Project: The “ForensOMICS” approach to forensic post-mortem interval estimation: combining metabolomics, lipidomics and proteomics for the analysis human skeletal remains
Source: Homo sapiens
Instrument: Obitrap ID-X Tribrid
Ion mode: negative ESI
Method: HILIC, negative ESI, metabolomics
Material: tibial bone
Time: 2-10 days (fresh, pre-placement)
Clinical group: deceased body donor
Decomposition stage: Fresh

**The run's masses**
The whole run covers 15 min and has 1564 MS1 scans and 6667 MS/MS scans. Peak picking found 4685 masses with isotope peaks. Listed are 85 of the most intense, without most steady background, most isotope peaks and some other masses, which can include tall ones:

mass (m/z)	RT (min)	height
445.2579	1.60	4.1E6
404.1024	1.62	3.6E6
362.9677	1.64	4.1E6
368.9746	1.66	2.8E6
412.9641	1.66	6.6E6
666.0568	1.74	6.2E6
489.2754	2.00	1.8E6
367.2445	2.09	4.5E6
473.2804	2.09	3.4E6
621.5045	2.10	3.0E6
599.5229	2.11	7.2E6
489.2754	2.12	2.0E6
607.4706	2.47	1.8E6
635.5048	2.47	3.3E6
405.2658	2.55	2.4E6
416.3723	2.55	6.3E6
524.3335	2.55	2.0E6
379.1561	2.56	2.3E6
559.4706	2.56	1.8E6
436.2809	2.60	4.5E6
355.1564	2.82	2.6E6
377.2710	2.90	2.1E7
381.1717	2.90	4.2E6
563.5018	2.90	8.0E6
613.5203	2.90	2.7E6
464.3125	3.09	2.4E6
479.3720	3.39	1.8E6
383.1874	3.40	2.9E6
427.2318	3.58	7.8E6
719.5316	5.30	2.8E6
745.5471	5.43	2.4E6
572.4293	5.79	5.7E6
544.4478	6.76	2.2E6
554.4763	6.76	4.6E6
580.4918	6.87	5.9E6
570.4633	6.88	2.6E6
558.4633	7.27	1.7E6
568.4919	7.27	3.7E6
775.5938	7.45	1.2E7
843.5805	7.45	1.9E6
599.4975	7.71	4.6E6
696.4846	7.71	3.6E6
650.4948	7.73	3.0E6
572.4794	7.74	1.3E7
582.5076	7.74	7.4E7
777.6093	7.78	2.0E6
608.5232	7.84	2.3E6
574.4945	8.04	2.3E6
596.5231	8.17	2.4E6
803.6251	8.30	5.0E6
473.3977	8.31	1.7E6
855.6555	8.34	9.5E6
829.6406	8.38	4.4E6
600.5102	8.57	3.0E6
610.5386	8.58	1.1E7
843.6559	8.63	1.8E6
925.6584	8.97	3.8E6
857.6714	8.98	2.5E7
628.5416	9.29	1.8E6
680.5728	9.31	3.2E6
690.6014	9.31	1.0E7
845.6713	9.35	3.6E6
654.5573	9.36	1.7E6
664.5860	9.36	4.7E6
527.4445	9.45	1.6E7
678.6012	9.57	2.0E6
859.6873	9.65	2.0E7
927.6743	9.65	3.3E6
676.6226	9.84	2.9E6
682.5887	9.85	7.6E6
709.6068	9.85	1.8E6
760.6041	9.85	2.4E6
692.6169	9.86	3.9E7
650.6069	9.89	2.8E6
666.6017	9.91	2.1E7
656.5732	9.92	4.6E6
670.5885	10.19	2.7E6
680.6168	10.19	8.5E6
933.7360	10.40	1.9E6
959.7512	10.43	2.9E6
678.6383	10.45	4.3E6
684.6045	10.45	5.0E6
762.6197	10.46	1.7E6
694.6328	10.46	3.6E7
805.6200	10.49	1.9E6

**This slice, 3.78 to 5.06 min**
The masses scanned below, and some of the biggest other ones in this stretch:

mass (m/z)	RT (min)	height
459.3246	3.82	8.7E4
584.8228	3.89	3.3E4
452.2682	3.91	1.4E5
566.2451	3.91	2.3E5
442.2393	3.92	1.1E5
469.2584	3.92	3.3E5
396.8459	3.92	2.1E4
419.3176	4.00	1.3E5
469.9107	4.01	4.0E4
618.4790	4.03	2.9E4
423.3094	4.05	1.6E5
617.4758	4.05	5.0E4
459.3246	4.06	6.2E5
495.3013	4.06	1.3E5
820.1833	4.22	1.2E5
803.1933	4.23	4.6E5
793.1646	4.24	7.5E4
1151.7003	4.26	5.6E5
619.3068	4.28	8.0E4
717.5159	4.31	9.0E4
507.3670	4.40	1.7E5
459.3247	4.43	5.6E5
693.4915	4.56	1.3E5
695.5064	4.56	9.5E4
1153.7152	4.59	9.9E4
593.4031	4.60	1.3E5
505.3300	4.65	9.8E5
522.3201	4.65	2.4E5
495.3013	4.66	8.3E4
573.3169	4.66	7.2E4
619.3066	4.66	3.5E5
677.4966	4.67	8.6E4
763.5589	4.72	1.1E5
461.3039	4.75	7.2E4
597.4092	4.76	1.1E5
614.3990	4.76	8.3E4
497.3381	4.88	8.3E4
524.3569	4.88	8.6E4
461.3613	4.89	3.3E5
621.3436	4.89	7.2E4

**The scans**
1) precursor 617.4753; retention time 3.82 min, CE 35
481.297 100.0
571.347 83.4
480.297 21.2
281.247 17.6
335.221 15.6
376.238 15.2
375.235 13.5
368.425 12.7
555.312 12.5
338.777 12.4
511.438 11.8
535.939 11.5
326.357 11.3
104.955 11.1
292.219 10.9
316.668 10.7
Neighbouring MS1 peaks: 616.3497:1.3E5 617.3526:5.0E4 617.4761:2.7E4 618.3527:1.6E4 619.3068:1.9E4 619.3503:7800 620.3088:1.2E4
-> Ion formula probably C36H66NaO6-. This ion alone may not settle the call. Some main peaks are unassigned, so the spectrum may be mixed. The spectrum may be mixed.

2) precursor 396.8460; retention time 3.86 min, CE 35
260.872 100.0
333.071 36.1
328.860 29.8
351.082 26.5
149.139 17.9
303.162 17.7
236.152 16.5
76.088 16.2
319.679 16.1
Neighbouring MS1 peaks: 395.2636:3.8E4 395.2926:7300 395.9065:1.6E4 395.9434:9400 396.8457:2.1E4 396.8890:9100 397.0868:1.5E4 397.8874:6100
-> Likely inorganic or metal-containing ion. Estimated probability 0.80. The spectrum may be mixed.

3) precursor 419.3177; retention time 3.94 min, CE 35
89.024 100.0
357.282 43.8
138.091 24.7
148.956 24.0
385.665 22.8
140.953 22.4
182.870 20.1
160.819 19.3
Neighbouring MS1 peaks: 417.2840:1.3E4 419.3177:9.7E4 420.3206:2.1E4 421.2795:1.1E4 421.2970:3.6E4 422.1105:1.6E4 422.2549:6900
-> Formula candidates: C26H43O4- 0.28. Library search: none.

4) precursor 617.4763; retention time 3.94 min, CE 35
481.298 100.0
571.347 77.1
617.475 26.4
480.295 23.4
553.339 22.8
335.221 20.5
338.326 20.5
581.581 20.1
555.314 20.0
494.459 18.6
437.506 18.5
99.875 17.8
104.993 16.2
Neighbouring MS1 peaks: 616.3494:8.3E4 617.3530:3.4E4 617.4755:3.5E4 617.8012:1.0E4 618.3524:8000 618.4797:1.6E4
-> The ion is C36H66NaO6-. This ion alone may not settle the call. Some main peaks are unassigned, so the spectrum may be mixed. The spectrum may be mixed.

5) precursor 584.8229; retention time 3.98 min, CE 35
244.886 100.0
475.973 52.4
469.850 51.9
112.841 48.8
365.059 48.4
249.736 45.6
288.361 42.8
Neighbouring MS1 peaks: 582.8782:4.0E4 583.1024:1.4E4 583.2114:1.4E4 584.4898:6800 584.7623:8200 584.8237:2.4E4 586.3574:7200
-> Likely inorganic or metal-containing ion. Estimated probability 0.65.

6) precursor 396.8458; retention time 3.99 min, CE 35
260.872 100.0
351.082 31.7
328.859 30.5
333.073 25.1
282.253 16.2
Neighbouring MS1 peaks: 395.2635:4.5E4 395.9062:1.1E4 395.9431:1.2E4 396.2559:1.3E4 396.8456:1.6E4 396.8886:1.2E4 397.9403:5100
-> Likely inorganic or metal-containing ion. Estimated probability 0.80. The spectrum may be mixed.

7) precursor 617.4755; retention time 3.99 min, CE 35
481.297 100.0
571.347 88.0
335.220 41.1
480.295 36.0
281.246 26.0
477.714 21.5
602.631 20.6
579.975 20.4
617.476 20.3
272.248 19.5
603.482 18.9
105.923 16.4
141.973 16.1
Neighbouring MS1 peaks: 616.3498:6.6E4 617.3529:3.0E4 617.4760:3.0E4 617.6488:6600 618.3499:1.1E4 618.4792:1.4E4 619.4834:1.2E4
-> The ion is C36H66NaO6-. This ion alone may not settle the call. Some main peaks are unassigned, so the spectrum may be mixed. The spectrum may be mixed.

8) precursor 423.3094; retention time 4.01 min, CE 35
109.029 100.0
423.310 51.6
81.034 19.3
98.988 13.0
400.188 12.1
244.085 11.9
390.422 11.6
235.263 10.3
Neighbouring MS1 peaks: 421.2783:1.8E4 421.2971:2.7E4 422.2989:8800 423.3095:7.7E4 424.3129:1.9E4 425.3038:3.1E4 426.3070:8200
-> Ion formula probably C25H43O5-. This scan alone may not settle the call. Estimated probability 0.70.
Annotated peaks:
m/z 423.310 precursor
m/z 109.029 C6H5O2-
m/z 81.034 C5H5O-

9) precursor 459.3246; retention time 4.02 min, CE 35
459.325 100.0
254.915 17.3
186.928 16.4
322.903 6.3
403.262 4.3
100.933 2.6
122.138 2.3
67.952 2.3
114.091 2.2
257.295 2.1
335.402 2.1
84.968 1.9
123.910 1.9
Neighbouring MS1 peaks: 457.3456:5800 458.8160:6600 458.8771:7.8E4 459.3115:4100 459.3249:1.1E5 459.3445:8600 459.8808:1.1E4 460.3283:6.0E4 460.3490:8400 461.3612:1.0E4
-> Ion formula probably C32H43O2-. This ion alone may not settle the call.

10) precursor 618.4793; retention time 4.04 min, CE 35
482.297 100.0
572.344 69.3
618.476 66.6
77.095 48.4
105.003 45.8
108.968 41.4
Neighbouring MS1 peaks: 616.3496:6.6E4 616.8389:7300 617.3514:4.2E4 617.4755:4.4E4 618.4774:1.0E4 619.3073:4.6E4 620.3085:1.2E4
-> The ion is C34H68NO6S-. This scan alone may not settle the call. Some main peaks are unassigned, so the spectrum may be mixed.

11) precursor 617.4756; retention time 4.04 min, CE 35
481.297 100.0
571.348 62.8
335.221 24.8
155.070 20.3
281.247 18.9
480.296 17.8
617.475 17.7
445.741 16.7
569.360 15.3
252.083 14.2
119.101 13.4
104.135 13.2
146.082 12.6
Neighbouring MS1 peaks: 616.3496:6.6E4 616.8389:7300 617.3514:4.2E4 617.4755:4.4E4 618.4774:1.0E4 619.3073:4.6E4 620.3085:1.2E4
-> The ion is C36H66NaO6-. This ion alone may not settle the call. Some main peaks are unassigned, so the spectrum may be mixed. The spectrum may be mixed.

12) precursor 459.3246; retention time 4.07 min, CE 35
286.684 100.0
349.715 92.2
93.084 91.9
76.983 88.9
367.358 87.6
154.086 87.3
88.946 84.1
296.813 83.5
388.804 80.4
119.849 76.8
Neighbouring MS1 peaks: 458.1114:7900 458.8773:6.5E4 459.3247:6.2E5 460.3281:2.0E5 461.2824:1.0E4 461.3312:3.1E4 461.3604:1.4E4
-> Ion formula probably C32H43O2-. This ion alone may not settle the call. Some main peaks are unassigned, so the spectrum may be mixed.

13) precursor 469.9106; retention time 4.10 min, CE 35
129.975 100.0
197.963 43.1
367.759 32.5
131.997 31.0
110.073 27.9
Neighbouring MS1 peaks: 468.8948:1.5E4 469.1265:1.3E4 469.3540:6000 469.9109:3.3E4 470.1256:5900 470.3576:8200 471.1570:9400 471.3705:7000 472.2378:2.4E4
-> Likely inorganic or metal-containing ion. Estimated probability 0.65.

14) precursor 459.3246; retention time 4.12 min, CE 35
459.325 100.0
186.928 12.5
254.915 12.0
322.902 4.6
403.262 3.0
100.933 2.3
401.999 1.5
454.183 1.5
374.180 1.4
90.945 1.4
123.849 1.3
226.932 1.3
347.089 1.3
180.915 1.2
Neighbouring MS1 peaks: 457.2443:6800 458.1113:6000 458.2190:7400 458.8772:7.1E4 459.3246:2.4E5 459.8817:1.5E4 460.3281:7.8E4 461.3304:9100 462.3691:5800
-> Ion formula probably C32H43O2-. This ion alone may not settle the call.

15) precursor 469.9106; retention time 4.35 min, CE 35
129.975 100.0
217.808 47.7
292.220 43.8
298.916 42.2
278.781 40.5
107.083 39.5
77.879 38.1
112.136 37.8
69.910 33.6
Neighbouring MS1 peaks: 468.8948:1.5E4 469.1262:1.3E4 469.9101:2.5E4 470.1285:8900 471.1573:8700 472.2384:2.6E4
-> Likely inorganic or metal-containing ion. Estimated probability 0.65.

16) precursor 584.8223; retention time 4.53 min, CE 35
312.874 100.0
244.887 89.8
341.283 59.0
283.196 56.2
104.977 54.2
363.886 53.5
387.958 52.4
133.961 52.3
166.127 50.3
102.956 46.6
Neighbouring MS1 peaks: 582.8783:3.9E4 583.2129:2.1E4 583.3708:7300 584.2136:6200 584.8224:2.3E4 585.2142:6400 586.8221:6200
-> Likely inorganic or metal-containing ion. Estimated probability 0.65.

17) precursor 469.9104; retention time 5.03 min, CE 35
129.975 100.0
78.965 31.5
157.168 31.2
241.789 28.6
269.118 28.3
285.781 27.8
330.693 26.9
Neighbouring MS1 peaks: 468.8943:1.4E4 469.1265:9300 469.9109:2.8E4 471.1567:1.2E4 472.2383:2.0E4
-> Likely inorganic or metal-containing ion. Estimated probability 0.65.

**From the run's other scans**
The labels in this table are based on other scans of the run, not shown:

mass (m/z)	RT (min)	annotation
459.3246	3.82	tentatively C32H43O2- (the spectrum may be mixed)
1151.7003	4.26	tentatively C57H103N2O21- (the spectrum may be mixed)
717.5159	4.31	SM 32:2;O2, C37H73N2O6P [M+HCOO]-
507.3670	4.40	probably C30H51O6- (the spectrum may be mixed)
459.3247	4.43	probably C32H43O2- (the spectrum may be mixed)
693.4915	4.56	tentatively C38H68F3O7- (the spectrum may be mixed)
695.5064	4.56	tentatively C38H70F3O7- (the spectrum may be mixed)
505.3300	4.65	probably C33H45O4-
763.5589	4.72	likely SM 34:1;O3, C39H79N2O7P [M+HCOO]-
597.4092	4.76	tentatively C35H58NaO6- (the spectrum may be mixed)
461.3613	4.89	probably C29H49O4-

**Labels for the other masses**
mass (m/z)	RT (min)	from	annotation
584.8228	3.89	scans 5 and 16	probably an inorganic or metal-containing ion
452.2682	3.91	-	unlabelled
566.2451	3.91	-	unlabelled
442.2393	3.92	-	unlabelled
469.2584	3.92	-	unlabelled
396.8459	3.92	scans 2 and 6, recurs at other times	probably an inorganic or metal-containing ion (perhaps background, or a peak's tail)
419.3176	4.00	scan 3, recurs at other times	unlabelled (perhaps background, or a peak's tail)
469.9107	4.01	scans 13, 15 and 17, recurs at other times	probably an inorganic or metal-containing ion (perhaps background, or a peak's tail)
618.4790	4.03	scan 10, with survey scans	probably an isotope peak of 617.4758, and not the ion that its scan alone suggests
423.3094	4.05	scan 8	tentatively C25H43O5-
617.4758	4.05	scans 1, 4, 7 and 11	tentatively C36H66NaO6- (the spectrum may be mixed)
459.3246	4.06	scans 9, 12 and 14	tentatively C32H43O2-
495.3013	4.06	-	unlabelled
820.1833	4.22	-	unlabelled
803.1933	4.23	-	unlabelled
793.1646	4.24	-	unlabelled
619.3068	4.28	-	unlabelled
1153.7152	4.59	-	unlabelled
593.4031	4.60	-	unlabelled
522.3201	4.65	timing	probably [M+NO3]- of the molecule that gives 505.3300 (C32H44O2)
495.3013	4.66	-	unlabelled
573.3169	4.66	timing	probably [M+HCOO+HCOONa]- of the molecule that gives 505.3300 (C32H44O2)
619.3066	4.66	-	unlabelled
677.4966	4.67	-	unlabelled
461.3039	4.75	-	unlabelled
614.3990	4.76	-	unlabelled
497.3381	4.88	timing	probably [M+Cl]- of the molecule that gives 461.3613 (C29H50O4)
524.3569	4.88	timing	probably [M+NO3]- of the molecule that gives 461.3613 (C29H50O4)
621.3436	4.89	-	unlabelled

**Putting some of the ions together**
- At 4.65 min, 3 masses probably come from one molecule, C32H44O2: 505.3300 [M+HCOO]-, 522.3201 [M+NO3]- and 573.3169 [M+HCOO+HCOONa]-.
- At 4.89 min, 3 masses probably come from one molecule, C29H50O4: 461.3613 [M-H]-, 497.3381 [M+Cl]- and 524.3569 [M+NO3]-.